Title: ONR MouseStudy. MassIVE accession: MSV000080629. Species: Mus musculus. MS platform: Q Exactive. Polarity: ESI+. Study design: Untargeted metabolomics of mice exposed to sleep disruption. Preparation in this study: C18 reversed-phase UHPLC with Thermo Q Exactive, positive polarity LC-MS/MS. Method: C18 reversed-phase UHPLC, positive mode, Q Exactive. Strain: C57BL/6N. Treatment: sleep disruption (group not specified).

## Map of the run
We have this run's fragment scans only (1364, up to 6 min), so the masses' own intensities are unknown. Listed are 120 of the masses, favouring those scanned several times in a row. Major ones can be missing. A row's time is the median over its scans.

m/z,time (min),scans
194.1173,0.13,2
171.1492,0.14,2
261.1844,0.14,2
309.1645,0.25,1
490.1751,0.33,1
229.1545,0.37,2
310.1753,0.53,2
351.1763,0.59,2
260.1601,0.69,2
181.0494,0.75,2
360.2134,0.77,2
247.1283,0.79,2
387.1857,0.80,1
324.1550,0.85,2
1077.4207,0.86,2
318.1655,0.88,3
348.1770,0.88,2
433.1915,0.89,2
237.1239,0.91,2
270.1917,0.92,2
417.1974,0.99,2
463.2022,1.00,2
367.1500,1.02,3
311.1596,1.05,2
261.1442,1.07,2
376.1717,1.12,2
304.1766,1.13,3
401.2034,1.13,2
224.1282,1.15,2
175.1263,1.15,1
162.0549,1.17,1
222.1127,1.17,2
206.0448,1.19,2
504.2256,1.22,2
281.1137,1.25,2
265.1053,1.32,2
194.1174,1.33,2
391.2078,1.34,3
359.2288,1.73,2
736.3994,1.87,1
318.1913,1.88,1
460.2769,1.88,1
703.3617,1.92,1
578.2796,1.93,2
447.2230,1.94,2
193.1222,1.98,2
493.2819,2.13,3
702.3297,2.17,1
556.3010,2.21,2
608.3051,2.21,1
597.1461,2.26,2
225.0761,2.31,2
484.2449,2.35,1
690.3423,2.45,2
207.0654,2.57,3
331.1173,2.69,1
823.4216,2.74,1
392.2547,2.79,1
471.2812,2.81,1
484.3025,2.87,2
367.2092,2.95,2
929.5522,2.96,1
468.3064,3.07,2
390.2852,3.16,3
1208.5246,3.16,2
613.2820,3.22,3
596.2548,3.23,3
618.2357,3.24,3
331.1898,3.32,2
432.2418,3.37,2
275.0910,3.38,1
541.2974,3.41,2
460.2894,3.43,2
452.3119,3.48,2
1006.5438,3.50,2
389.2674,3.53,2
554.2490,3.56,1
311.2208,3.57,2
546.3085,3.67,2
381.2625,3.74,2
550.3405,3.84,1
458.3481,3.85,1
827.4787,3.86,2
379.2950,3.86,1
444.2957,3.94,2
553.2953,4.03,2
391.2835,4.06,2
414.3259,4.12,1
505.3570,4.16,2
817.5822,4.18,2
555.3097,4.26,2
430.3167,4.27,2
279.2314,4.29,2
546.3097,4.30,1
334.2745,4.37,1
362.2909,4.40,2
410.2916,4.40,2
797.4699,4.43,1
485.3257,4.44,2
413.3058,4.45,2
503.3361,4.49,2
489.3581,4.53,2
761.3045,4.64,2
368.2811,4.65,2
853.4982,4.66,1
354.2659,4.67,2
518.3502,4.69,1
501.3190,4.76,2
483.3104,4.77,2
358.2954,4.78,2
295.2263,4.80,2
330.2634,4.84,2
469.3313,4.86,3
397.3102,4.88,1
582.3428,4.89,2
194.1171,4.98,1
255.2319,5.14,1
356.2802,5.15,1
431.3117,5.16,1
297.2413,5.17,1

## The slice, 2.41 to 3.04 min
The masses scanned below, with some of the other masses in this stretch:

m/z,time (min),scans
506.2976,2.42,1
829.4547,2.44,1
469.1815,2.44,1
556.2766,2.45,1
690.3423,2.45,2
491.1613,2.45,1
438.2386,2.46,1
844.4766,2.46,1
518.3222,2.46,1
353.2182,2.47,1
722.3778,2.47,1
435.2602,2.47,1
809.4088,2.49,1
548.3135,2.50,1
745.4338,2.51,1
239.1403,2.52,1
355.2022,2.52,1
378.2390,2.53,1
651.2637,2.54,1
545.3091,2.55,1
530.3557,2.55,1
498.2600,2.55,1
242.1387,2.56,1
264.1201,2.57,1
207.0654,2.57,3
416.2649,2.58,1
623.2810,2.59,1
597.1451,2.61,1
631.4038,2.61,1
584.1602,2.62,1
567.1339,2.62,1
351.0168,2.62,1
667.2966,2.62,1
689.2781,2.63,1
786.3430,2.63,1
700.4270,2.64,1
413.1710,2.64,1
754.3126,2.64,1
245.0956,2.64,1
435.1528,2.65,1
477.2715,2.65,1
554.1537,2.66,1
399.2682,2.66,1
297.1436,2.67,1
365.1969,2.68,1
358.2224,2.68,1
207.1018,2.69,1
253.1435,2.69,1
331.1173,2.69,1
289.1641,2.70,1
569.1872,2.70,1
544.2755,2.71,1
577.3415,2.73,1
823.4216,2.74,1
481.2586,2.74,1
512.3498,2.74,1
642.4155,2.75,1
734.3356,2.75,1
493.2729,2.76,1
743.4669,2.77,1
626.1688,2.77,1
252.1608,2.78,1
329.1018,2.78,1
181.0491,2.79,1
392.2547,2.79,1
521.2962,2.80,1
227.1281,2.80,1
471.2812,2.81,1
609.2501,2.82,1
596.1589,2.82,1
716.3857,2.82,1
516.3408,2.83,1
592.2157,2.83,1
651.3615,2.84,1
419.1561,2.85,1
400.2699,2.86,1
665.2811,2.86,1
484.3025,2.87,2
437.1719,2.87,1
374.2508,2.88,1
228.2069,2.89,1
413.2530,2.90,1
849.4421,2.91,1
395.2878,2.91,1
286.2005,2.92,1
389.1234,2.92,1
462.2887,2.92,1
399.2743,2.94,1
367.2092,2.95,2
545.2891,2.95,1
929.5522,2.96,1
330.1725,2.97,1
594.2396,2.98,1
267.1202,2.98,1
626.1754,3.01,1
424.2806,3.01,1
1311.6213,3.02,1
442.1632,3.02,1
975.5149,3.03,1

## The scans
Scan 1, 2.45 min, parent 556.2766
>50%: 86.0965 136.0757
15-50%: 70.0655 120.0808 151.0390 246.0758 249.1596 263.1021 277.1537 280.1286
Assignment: Likely formula C28H37N5O7 ([M+H]+, ion C28H38N5O7+).
Assigned peaks:
- 70.0655 = C4H8N+
- 86.0965 = C5H12N+
- 120.0808 = C8H10N+
- 136.0757 = C8H10NO+
- 151.0390 = C8H7O3+
- 246.0758 = C13H12NO4+
- 249.1596 = C14H21N2O2+
- 263.1021 = C13H15N2O4+
- 280.1286 = C13H18N3O4+
Structure candidates for C28H37N5O7 [M+H]+, most likely first:
- CCC(C)C(N)C(=O)NC(Cc1ccc(O)cc1)C(=O)NC(CC(N)=O)C(=O)NC(Cc1ccccc1)C(=O)O (in silico) (0.12)
- something else (0.88)

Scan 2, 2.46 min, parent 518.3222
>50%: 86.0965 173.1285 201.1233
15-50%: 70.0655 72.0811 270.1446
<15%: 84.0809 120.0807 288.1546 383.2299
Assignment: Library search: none. Ranked ion formulas (unconfirmed): C28H44N3O6+ 0.23. Fragments with one fitting formula: 120.0807 C8H10N+, 86.0965 C5H12N+, 84.0809 C5H10N+, 72.0811 C4H10N+, 70.0655 C4H8N+. Often a marker: 86.0965 (leucine or isoleucine immonium), 70.0655 (proline immonium); isomers are possible.

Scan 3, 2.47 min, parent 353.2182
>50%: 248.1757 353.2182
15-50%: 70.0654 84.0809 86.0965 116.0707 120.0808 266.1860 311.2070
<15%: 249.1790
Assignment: Ion formula probably C17H29N4O4+. Another ion of the same compound would help confirm this.
Assigned peaks:
- 70.0654 = C4H8N+
- 84.0809 = C5H10N+
- 86.0965 = C5H12N+
- 116.0707 = C5H10NO2+
- 120.0808 = C8H10N+
- 248.1757 = C14H22N3O+ (loss of C3H7NO3)
- 266.1860 = C14H24N3O2+ (loss of C3H5NO2)
- 311.2070 = C15H27N4O3+ (loss of C2H2O)
- 353.2182 = C17H29N4O4+ precursor

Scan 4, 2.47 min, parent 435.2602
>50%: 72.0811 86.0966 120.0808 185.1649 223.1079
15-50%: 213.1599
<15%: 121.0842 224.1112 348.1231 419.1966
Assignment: Likely formula C22H34N4O5 ([M+H]+, ion C22H35N4O5+).
Assigned peaks:
- 72.0811 = C4H10N+
- 86.0966 = C5H12N+
- 120.0808 = C8H10N+
- 185.1649 = C10H21N2O+
- 213.1599 = C11H21N2O2+
- 223.1079 = C11H15N2O3+
Structure candidates for C22H34N4O5 [M+H]+, most likely first:
- CC(C)CC(NC(=O)C(N)C(C)C)C(=O)NC(Cc1ccccc1)C(=O)NCC(=O)O (in silico) (0.12)
- CCC(C)C(NC(=O)C(N)C(C)C)C(=O)NC(Cc1ccccc1)C(=O)NCC(=O)O (in silico) (0.03)
- something else (0.85)

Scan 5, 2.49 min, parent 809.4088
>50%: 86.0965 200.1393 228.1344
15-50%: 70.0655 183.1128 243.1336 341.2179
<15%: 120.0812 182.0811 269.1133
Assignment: Likely formula C36H56N8O13 ([M+H]+, ion C36H57N8O13+).
Assigned peaks:
- 70.0655 = C4H8N+
- 86.0965 = C5H12N+
- 120.0812 = C8H10N+
- 182.0811 = C9H12NO3+
- 183.1128 = C9H15N2O2+
- 200.1393 = C9H18N3O2+
- 228.1344 = C10H18N3O3+
- 243.1336 = C11H19N2O4+

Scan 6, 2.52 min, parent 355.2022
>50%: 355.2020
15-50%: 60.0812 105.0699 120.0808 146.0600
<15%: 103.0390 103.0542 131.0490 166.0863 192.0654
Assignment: Likely formula C21H27N2O3 ([M]+, ion C21H27N2O3+).
Assigned peaks:
- 60.0812 = C3H10N+
- 103.0390 = C4H7O3+
- 103.0542 = C8H7+
- 105.0699 = C8H9+
- 120.0808 = C8H10N+
- 131.0490 = C9H7O+
- 146.0600 = C9H8NO+
- 166.0863 = C9H12NO2+ (loss of C12H15NO)
- 192.0654 = C10H10NO3+ (loss of C11H17N)
- 355.2020 = C21H27N2O3+ precursor
Structure candidates for C21H27N2O3 [M]+, most likely first:
- C[N+](C)(C)C(Cc1ccccc1)C(=O)NC(Cc1ccccc1)C(=O)O (in silico) (0.22)
- something else (0.78)

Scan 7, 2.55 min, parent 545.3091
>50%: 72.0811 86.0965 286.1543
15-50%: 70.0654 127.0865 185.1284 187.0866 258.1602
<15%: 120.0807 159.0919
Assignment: Likely formula C27H40N6O6 ([M+H]+, ion C27H41N6O6+).
Assigned peaks:
- 70.0654 = C4H8N+
- 72.0811 = C4H10N+
- 86.0965 = C5H12N+
- 120.0807 = C8H10N+
- 127.0865 = C6H11N2O+
- 159.0919 = C10H11N2+
- 185.1284 = C9H17N2O2+
- 187.0866 = C11H11N2O+
- 258.1602 = C15H20N3O+
- 286.1543 = C16H20N3O2+

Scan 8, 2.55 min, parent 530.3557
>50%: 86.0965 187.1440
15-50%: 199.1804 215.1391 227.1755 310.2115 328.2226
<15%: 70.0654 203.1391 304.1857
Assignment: Likely formula C25H47N5O7 ([M+H]+, ion C25H48N5O7+). Likely class: Carboxylic acids and derivatives.
Assigned peaks:
- 70.0654 = C4H8N+
- 86.0965 = C5H12N+
- 187.1440 = C9H19N2O2+
- 199.1804 = C11H23N2O+
- 203.1391 = C9H19N2O3+
- 215.1391 = C10H19N2O3+
- 227.1755 = C12H23N2O2+
- 304.1857 = C13H26N3O5+
- 310.2115 = C16H28N3O3+
- 328.2226 = C16H30N3O4+

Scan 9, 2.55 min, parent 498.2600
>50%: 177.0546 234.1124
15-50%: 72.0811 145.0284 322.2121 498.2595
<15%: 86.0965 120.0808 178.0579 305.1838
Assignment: Likely formula C27H35N3O6 ([M+H]+, ion C27H36N3O6+).
Assigned peaks:
- 72.0811 = C4H10N+
- 86.0965 = C5H12N+
- 120.0808 = C8H10N+
- 145.0284 = C9H5O2+
- 177.0546 = C10H9O3+
- 234.1124 = C13H16NO3+
- 322.2121 = C17H28N3O3+ (loss of C10H8O3)
- 498.2595 = C27H36N3O6+ precursor
Structure candidates for C27H35N3O6 [M+H]+, most likely first:
- COc1cc(C=CC(=O)NCCCN(CCCCN)C(=O)C=Cc2ccc(O)c(OC)c2)ccc1O (0.29)
- Di-feruloyl-spermidine, COc1cc(C=CC(=O)NCCCCNCCCNC(=O)C=Cc2ccc(O)c(OC)c2)ccc1O (0.17)
- COc1cc(C=CC(=O)NCCCCN(CCCN)C(=O)C=Cc2ccc(O)c(OC)c2)ccc1O (0.05)
- something else (0.49)

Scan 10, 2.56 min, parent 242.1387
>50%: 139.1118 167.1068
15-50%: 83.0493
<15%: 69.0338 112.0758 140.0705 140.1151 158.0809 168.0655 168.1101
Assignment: The ion is C12H20NO4+. Likely class: Carboxylic acids and derivatives.
Assigned peaks:
- 69.0338 = C4H5O+ (loss of C8H15NO3)
- 83.0493 = C5H7O+ (loss of C7H13NO3)
- 139.1118 = C9H15O+ (loss of C3H5NO3)
- 140.0705 = C7H10NO2+ (loss of C5H10O2)
- 167.1068 = C10H15O2+ (loss of C2H5NO2)
- 168.0655 = C8H10NO3+ (loss of C4H10O)

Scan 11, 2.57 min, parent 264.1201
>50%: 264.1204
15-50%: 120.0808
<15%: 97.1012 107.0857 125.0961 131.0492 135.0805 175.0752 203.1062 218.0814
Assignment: Likely formula C12H19NO4 ([M+Na]+, ion C12H19NNaO4+). Another ion of the same compound would help confirm this.
Assigned peaks:
- 97.1012 = C7H13+ (loss of C5H6NNaO4)
- 107.0857 = C8H11+ (loss of C4H8NNaO4)
- 120.0808 = C8H10N+ (loss of C4H9NaO4)
- 125.0961 = C8H13O+ (loss of C4H6NNaO3)
- 131.0492 = C9H7O+
- 135.0805 = C9H11O+ (loss of C3H8NNaO3)
- 175.0752 = C11H11O2+
- 264.1204 = C12H19NNaO4+ precursor

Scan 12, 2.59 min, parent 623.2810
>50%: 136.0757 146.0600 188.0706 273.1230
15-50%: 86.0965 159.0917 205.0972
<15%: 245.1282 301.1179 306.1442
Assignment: Ion formula probably C31H39N6O8+.
Assigned peaks:
- 86.0965 = C5H12N+
- 136.0757 = C8H10NO+
- 146.0600 = C9H8NO+
- 159.0917 = C10H11N2+
- 188.0706 = C11H10NO2+
- 205.0972 = C11H13N2O2+
- 245.1282 = C14H17N2O2+
- 273.1230 = C15H17N2O3+
- 301.1179 = C16H17N2O4+
- 306.1442 = C15H20N3O4+

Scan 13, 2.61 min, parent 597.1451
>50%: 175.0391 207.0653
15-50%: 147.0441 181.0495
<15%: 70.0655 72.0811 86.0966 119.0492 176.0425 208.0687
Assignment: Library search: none. Formula: undetermined. Fragments with one fitting formula: 86.0966 C5H12N+, 72.0811 C4H10N+, 70.0655 C4H8N+.

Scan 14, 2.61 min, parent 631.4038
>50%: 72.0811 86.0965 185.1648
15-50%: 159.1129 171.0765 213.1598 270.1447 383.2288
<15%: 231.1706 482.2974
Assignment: [M+H]+ of C29H54N6O9; a weak lead is CC(C)CC(N)C(=O)NC(C(=O)NC(C(=O)NC(C(=O)NC(CO)C(=O)NC(CC(C)C)C(=O)O)C(C)C)C(C)O)C(C)C or something close to it.
Assigned peaks:
- 72.0811 = C4H10N+
- 86.0965 = C5H12N+
- 159.1129 = C7H15N2O2+
- 171.0765 = C7H11N2O3+
- 185.1648 = C10H21N2O+
- 213.1598 = C11H21N2O2+
- 231.1706 = C11H23N2O3+
- 270.1447 = C12H20N3O4+
- 482.2974 = C23H40N5O6+ (loss of C6H15NO3)

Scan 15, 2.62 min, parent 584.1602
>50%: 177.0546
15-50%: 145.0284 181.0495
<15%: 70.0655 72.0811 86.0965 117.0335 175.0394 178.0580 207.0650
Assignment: Ion formula probably C25H30NO15+.
Assigned peaks:
- 145.0284 = C9H5O2+
- 177.0546 = C10H9O3+
- 181.0495 = C9H9O4+
- 207.0650 = C11H11O4+
Structure candidates for C25H26O15 [M+NH4]+, most likely first:
- COc1cc(C=CC(=O)OC(C(=O)O)C(O)C(O)C(OC(=O)c2cc(OC)c(O)c(OC)c2)C(=O)O)ccc1O (in silico) (0.09)
- COc1cc(C=CC(=O)OC(C(O)C(=O)O)C(O)C(OC(=O)c2cc(OC)c(O)c(OC)c2)C(=O)O)ccc1O (in silico) (0.04)
- something else (0.87)

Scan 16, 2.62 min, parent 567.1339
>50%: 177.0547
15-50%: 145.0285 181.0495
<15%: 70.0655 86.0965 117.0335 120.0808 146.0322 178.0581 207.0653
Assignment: Ion formula probably C25H27O15+.
Assigned peaks:
- 117.0335 = C8H5O+
- 145.0285 = C9H5O2+
- 177.0547 = C10H9O3+
- 181.0495 = C9H9O4+
Structure candidates for C25H26O15 [M+H]+, most likely first:
- COc1cc(C=CC(=O)OC(C(=O)O)C(O)C(O)C(OC(=O)c2cc(OC)c(O)c(OC)c2)C(=O)O)ccc1O (in silico) (0.13)
- something else (0.87)

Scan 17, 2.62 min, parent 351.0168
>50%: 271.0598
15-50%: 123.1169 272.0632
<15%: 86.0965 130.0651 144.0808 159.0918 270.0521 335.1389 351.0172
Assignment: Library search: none. Formula: undetermined. Precursor loses SO3 to 271.0598. Fragments with one fitting formula: 144.0808 C10H10N+, 130.0651 C9H8N+, 123.1169 C9H15+, 86.0965 C5H12N+.

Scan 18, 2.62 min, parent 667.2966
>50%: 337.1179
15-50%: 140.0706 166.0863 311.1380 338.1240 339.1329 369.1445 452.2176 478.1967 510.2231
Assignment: Likely formula C34H42N4O10 ([M+H]+, ion C34H43N4O10+).
Assigned peaks:
- 140.0706 = C7H10NO2+
- 166.0863 = C9H12NO2+
- 311.1380 = C18H19N2O3+
- 337.1179 = C19H17N2O4+
- 339.1329 = C19H19N2O4+
- 369.1445 = C20H21N2O5+
- 452.2176 = C25H30N3O5+
- 478.1967 = C26H28N3O6+ (loss of C8H15NO4)
- 510.2231 = C27H32N3O7+ (loss of C7H11NO3)

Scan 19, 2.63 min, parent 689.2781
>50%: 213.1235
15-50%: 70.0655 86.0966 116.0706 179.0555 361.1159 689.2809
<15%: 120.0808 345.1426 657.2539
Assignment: Elutes with scan 18, and together they fit one molecule, C34H42N4O10, as [M+H]+ there and [M+Na]+ here. The ion is then C34H42N4NaO10+.
Assigned peaks:
- 70.0655 = C4H8N+
- 86.0966 = C5H12N+
- 116.0706 = C5H10NO2+
- 120.0808 = C8H10N+
- 213.1235 = C10H17N2O3+
- 345.1426 = C16H22N2NaO5+
- 657.2539 = C33H38N4NaO9+ (loss of CH4O)
- 689.2809 = C34H42N4NaO10+ precursor

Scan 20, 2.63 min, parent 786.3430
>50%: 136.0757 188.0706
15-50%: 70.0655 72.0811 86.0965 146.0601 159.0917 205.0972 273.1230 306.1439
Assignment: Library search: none. Formula: undetermined. Fragments with one fitting formula: 159.0917 C10H11N2+, 86.0965 C5H12N+, 72.0811 C4H10N+, 70.0655 C4H8N+. Often a marker: 159.0917 (tryptophan immonium), 86.0965 (leucine or isoleucine immonium), 70.0655 (proline immonium); isomers are possible.

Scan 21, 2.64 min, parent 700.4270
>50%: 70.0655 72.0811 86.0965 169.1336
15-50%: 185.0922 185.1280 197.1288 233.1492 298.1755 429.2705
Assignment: Likely formula C32H57N7O10 ([M+H]+, ion C32H58N7O10+).
Assigned peaks:
- 70.0655 = C4H8N+
- 72.0811 = C4H10N+
- 86.0965 = C5H12N+
- 169.1336 = C9H17N2O+
- 185.0922 = C8H13N2O3+
- 185.1280 = C9H17N2O2+
- 197.1288 = C10H17N2O2+
- 233.1492 = C10H21N2O4+
- 298.1755 = C14H24N3O4+

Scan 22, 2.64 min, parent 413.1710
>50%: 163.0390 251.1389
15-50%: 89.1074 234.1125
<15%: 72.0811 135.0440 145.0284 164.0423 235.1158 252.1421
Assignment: Tentatively Dicaffeoylputrescine, O=C(C=Cc1ccc(O)c(O)c1)NCCCCNC(=O)C=Cc1ccc(O)c(O)c1 (C22H24N2O6, [M+H]+).
Assigned peaks:
- 72.0811 = C4H10N+
- 89.1074 = C4H13N2+
- 145.0284 = C9H5O2+
- 163.0390 = C9H7O3+
- 234.1125 = C13H16NO3+ (loss of C9H9NO3)
- 251.1389 = C13H19N2O3+ (loss of C9H6O3)
Structure candidates for C22H24N2O6 [M+H]+, most likely first:
- Dicaffeoylputrescine, O=C(C=Cc1ccc(O)c(O)c1)NCCCCNC(=O)C=Cc1ccc(O)c(O)c1 (0.65)
- something else (0.35)

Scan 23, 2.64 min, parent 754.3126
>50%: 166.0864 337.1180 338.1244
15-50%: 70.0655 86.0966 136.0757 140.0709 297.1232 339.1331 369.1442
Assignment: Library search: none. Formula: undetermined. Fragments with one fitting formula: 140.0709 C7H10NO2+, 86.0966 C5H12N+, 70.0655 C4H8N+. Often a marker: 86.0966 (leucine or isoleucine immonium), 70.0655 (proline immonium); isomers are possible.

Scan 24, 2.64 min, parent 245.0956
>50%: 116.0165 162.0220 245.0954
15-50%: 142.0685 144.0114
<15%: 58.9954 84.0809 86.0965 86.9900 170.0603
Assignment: Likely formula C10H16N2O3S ([M+H]+, ion C10H17N2O3S+). Likely class: Carboxylic acids and derivatives.
Assigned peaks:
- 58.9954 = C2H3S+ (loss of C8H14N2O3)
- 84.0809 = C5H10N+ (loss of C5H7NO3S)
- 86.0965 = C5H12N+ (loss of C5H5NO3S)
- 86.9900 = C3H3OS+ (loss of C7H14N2O2)
- 116.0165 = C4H6NOS+ (loss of C6H11NO2)
- 142.0685 = C7H12NS+ (loss of C3H5NO3)
- 144.0114 = C5H6NO2S+ (loss of C5H11NO)
- 162.0220 = C5H8NO3S+ (loss of C5H9N)
- 245.0954 = C10H17N2O3S+ precursor

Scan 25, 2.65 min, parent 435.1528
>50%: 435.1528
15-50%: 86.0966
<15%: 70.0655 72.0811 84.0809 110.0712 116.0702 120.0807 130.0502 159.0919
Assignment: Comes out with scan 22, and together they fit one molecule, C22H24N2O6, as [M+H]+ there and [M+Na]+ here. Tentatively Dicaffeoylputrescine, O=C(C=Cc1ccc(O)c(O)c1)NCCCCNC(=O)C=Cc1ccc(O)c(O)c1 (C22H24N2O6, [M+Na]+). Another ion of the same compound would help confirm this.
Assigned peaks:
- 70.0655 = C4H8N+
- 72.0811 = C4H10N+
- 84.0809 = C5H10N+
- 86.0966 = C5H12N+
- 116.0702 = C5H10NO2+
- 120.0807 = C8H10N+
- 130.0502 = C5H8NO3+
- 159.0919 = C10H11N2+
- 435.1528 = C22H24N2NaO6+ precursor

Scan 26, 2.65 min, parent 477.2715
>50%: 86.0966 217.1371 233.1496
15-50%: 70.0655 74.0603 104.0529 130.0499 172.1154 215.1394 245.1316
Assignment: [M+H]+ of C21H40N4O6S; a weak lead is CCC(C)C(NC(=O)C(N)CCSC)C(=O)NC(C(=O)NC(CC(C)C)C(=O)O)C(C)O or something close to it.
Assigned peaks:
- 70.0655 = C4H8N+
- 74.0603 = C3H8NO+
- 86.0966 = C5H12N+
- 104.0529 = C4H10NS+
- 130.0499 = C5H8NO3+
- 172.1154 = C9H18NS+
- 215.1394 = C10H19N2O3+
- 217.1371 = C10H21N2OS+
- 233.1496 = C10H21N2O4+

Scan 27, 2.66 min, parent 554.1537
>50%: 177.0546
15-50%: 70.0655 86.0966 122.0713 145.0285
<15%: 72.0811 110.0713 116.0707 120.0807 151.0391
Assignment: Ion formula probably C24H28NO14+.
Assigned peaks:
- 145.0285 = C9H5O2+
- 151.0391 = C8H7O3+
- 177.0546 = C10H9O3+

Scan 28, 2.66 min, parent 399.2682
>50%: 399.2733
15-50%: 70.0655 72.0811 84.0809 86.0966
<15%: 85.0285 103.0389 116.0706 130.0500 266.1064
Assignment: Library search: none. Formula: undetermined. Fragments with one fitting formula: 130.0500 C5H8NO3+, 116.0706 C5H10NO2+, 103.0389 C4H7O3+, 86.0966 C5H12N+, 85.0285 C4H5O2+, 84.0809 C5H10N+, 72.0811 C4H10N+, 70.0655 C4H8N+. Often a marker: 86.0966 (leucine or isoleucine immonium), 84.0809 (lysine or pipecolate immonium), 70.0655 (proline immonium); isomers are possible.

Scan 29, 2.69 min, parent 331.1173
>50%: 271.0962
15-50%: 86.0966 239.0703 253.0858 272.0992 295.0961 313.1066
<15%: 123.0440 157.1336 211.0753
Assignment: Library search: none. Ranked ion formulas (unconfirmed): C10H25N2O6P2+ 0.23. Precursor loses H2O to 313.1066, 2 H2O to 295.0961, C2H4O2 to 271.0962. Fragments with one fitting formula: 86.0966 C5H12N+. Often a marker: 86.0966 (leucine or isoleucine immonium); isomers are possible.

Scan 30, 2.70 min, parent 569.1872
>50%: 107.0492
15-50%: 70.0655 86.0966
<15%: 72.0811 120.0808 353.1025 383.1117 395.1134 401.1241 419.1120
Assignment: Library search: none. Formula: undetermined. Fragments with one fitting formula: 120.0808 C8H10N+, 86.0966 C5H12N+, 72.0811 C4H10N+, 70.0655 C4H8N+. Often a marker: 86.0966 (leucine or isoleucine immonium), 70.0655 (proline immonium); isomers are possible.

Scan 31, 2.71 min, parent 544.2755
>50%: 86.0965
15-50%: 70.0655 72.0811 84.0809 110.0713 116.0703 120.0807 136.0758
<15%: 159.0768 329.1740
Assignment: The ion is C26H42NO11+. This scan alone may not settle the call.

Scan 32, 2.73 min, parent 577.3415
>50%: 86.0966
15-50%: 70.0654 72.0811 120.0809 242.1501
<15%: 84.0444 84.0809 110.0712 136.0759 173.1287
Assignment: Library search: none. Formula: undetermined. Fragments with one fitting formula: 136.0759 C8H10NO+, 120.0809 C8H10N+, 110.0712 C5H8N3+, 86.0966 C5H12N+, 84.0809 C5H10N+, 84.0444 C4H6NO+, 72.0811 C4H10N+, 70.0654 C4H8N+. Often a marker: 120.0809 (phenylalanine immonium), 86.0966 (leucine or isoleucine immonium), 70.0654 (proline immonium); isomers are possible.

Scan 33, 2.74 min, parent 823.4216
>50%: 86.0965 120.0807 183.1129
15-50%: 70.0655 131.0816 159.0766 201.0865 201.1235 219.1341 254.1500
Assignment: Ion formula probably C37H59N8O13+.
Assigned peaks:
- 70.0655 = C4H8N+
- 86.0965 = C5H12N+
- 120.0807 = C8H10N+
- 131.0816 = C5H11N2O2+
- 159.0766 = C6H11N2O3+
- 183.1129 = C9H15N2O2+
- 201.0865 = C8H13N2O4+
- 201.1235 = C9H17N2O3+
- 219.1341 = C9H19N2O4+
- 254.1500 = C12H20N3O3+

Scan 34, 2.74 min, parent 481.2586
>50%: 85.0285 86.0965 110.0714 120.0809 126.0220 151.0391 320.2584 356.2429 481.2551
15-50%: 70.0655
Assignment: Likely formula C21H40N2O8S ([M+H]+, ion C21H41N2O8S+).
Assigned peaks:
- 70.0655 = C4H8N+
- 85.0285 = C4H5O2+
- 86.0965 = C5H12N+
- 120.0809 = C8H10N+
- 126.0220 = C2H8NO3S+
- 151.0391 = C8H7O3+
- 320.2584 = C20H34NO2+
- 356.2429 = C19H34NO5+ (loss of C2H7NO3S)
- 481.2551 = C21H41N2O8S+ precursor
Structure candidates for C21H40N2O8S [M+H]+, most likely first:
- C[N+](C)(C)CC(CC(=O)[O-])OC(=O)CCCCCCCCCCC(=O)NCCS(=O)(=O)O (in silico) (0.21)
- something else (0.79)

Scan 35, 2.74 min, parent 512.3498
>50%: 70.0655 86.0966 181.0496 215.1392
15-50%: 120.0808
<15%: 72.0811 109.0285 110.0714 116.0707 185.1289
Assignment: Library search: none. Formula: undetermined. Fragments with one fitting formula: 120.0808 C8H10N+, 116.0707 C5H10NO2+, 86.0966 C5H12N+, 72.0811 C4H10N+, 70.0655 C4H8N+. Often a marker: 120.0808 (phenylalanine immonium), 70.0655 (proline immonium); isomers are possible.

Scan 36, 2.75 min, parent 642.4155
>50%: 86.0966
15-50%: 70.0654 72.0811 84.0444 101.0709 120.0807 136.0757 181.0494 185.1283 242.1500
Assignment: Likely formula C30H55N7O8 ([M+H]+, ion C30H56N7O8+).
Assigned peaks:
- 70.0654 = C4H8N+
- 72.0811 = C4H10N+
- 84.0444 = C4H6NO+
- 86.0966 = C5H12N+
- 101.0709 = C4H9N2O+
- 120.0807 = C8H10N+
- 136.0757 = C8H10NO+
- 181.0494 = C9H9O4+
- 185.1283 = C9H17N2O2+
- 242.1500 = C11H20N3O3+

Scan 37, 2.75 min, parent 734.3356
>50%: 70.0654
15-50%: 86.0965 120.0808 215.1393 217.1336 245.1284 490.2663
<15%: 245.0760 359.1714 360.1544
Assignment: Likely formula C33H47N7O12 ([M+H]+, ion C33H48N7O12+).
Assigned peaks:
- 70.0654 = C4H8N+
- 86.0965 = C5H12N+
- 120.0808 = C8H10N+
- 215.1393 = C10H19N2O3+
- 217.1336 = C13H17N2O+
- 245.0760 = C9H13N2O6+
- 245.1284 = C14H17N2O2+
- 360.1544 = C18H22N3O5+

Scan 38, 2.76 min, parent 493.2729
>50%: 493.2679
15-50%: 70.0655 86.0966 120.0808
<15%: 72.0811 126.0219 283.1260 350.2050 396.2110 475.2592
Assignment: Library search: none. Formula: undetermined. Fragments with one fitting formula: 120.0808 C8H10N+, 86.0966 C5H12N+, 72.0811 C4H10N+, 70.0655 C4H8N+. Often a marker: 120.0808 (phenylalanine immonium), 86.0966 (leucine or isoleucine immonium), 70.0655 (proline immonium); isomers are possible.

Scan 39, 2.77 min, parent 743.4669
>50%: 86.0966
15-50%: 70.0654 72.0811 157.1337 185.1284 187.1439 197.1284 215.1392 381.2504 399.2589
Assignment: Likely formula C34H62N8O10 ([M+H]+, ion C34H63N8O10+).
Assigned peaks:
- 70.0654 = C4H8N+
- 72.0811 = C4H10N+
- 86.0966 = C5H12N+
- 157.1337 = C8H17N2O+
- 185.1284 = C9H17N2O2+
- 187.1439 = C9H19N2O2+
- 197.1284 = C10H17N2O2+
- 215.1392 = C10H19N2O3+

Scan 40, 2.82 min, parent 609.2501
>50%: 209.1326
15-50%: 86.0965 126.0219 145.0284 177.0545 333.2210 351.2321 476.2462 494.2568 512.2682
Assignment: Likely formula C26H41NO10S2 ([M+NH4]+, ion C26H45N2O10S2+).
Assigned peaks:
- 86.0965 = C5H12N+
- 126.0219 = C2H8NO3S+
- 145.0284 = C9H5O2+
- 177.0545 = C10H9O3+
- 476.2462 = C23H40O8S+•
- 512.2682 = C26H42NO7S+ (loss of H3NO3S)

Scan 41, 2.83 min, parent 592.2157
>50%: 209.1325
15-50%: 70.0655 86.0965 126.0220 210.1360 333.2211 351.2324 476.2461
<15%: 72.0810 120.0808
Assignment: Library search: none. Formula: undetermined. Fragments with one fitting formula: 120.0808 C8H10N+, 86.0965 C5H12N+, 72.0810 C4H10N+, 70.0655 C4H8N+. Often a marker: 86.0965 (leucine or isoleucine immonium), 70.0655 (proline immonium); isomers are possible.

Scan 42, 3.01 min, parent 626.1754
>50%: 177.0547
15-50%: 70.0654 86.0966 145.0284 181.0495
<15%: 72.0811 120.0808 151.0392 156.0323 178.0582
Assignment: Likely formula C27H28O16 ([M+NH4]+, ion C27H32NO16+).
Assigned peaks:
- 145.0284 = C9H5O2+
- 151.0392 = C8H7O3+
- 177.0547 = C10H9O3+
- 181.0495 = C9H9O4+

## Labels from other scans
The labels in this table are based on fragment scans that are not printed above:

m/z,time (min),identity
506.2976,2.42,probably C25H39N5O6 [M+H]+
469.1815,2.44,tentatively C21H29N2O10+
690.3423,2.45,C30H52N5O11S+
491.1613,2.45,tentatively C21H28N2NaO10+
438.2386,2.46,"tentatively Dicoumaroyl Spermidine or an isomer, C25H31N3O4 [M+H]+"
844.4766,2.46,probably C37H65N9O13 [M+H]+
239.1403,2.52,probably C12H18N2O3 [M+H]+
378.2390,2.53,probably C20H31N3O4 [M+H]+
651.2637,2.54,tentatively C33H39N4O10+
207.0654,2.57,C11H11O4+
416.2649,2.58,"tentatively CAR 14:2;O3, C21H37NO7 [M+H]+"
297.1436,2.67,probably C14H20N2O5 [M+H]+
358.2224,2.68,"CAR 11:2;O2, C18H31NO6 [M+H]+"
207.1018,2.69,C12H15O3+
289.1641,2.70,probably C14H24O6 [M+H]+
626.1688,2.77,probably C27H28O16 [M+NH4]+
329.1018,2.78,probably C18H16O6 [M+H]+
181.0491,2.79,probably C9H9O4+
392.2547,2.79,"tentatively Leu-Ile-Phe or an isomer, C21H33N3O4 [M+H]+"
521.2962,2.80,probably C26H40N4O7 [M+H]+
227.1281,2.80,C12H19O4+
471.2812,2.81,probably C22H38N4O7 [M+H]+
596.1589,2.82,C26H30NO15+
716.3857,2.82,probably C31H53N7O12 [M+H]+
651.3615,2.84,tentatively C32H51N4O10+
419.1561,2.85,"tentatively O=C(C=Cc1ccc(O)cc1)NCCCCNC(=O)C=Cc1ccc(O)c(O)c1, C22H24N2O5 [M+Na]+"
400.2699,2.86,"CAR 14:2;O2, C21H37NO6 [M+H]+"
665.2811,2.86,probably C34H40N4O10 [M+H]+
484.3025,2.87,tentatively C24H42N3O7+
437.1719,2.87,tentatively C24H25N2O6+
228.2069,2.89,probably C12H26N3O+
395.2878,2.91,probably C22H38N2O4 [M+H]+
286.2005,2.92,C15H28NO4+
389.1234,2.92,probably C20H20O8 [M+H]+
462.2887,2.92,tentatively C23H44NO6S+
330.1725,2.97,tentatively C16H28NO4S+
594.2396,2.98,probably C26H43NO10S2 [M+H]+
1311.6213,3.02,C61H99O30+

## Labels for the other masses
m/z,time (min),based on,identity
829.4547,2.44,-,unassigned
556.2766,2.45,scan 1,probably C28H37N5O7 [M+H]+
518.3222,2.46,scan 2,unassigned
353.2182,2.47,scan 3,tentatively C17H29N4O4+
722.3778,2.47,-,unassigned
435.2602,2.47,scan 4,probably C22H34N4O5 [M+H]+
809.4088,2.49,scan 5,probably C36H56N8O13 [M+H]+
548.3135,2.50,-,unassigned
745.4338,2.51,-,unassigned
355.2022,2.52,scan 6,probably C21H27N2O3 [M]+
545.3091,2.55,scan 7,probably C27H40N6O6 [M+H]+
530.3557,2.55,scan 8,probably C25H47N5O7 [M+H]+
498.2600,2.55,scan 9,probably C27H35N3O6 [M+H]+
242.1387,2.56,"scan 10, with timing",probably [M+H]+ of the molecule that gives 264.1201 (C12H19NO4)
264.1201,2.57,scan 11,probably C12H19NO4 [M+Na]+
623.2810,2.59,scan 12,tentatively C31H39N6O8+
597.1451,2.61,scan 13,unassigned
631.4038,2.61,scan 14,"tentatively CC(C)CC(N)C(=O)NC(C(=O)NC(C(=O)NC(C(=O)NC(CO)C(=O)NC(CC(C)C)C(=O)O)C(C)C)C(C)O)C(C)C or an isomer, C29H54N6O9 [M+H]+"
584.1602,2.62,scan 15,tentatively C25H30NO15+
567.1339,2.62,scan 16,tentatively C25H27O15+
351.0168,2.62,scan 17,unassigned
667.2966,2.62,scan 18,probably C34H42N4O10 [M+H]+
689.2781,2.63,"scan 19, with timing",probably [M+Na]+ of the molecule that gives 667.2966 (C34H42N4O10)
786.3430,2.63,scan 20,unassigned
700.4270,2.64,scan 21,probably C32H57N7O10 [M+H]+
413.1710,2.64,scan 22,"tentatively Dicaffeoylputrescine, C22H24N2O6 [M+H]+"
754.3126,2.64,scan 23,unassigned
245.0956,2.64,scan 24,probably C10H16N2O3S [M+H]+
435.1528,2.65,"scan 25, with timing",probably [M+Na]+ of the molecule that gives 413.1710 (tentatively Dicaffeoylputrescine)
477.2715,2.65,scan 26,"tentatively CCC(C)C(NC(=O)C(N)CCSC)C(=O)NC(C(=O)NC(CC(C)C)C(=O)O)C(C)O or an isomer, C21H40N4O6S [M+H]+"
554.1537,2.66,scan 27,tentatively C24H28NO14+
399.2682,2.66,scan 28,unassigned
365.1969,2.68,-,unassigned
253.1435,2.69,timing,probably [M+H-2H2O]+ of the molecule that gives 289.1641 (C14H24O6)
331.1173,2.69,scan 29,unassigned
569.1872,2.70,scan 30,unassigned
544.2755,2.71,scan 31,probably C26H42NO11+
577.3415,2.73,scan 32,unassigned
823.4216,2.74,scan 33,tentatively C37H59N8O13+
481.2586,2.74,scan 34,probably C21H40N2O8S [M+H]+
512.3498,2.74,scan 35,unassigned
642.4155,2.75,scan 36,probably C30H55N7O8 [M+H]+
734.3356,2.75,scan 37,probably C33H47N7O12 [M+H]+
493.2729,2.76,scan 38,unassigned
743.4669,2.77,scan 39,probably C34H62N8O10 [M+H]+
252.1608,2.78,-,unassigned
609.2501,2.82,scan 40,probably C26H41NO10S2 [M+NH4]+
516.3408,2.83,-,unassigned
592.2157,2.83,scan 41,unassigned
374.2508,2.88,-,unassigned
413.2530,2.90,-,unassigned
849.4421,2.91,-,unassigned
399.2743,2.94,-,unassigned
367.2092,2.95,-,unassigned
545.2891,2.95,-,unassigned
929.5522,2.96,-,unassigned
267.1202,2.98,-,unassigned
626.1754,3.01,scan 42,probably C27H28O16 [M+NH4]+
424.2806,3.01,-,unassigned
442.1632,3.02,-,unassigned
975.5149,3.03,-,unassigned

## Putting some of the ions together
- At 2.57 min, 2 masses probably come from one molecule, C12H19NO4: 264.1201 [M+Na]+ and 242.1387 [M+H]+.
- At 2.62 min, 2 masses probably come from one molecule, C34H42N4O10: 667.2966 [M+H]+ and 689.2781 [M+Na]+.
- At 2.64 min, 2 masses probably come from one molecule, tentatively Dicaffeoylputrescine (C22H24N2O6): 413.1710 [M+H]+ and 435.1528 [M+Na]+.
- At 2.70 min, 2 masses probably come from one molecule, C14H24O6: 289.1641 [M+H]+ and 253.1435 [M+H-2H2O]+.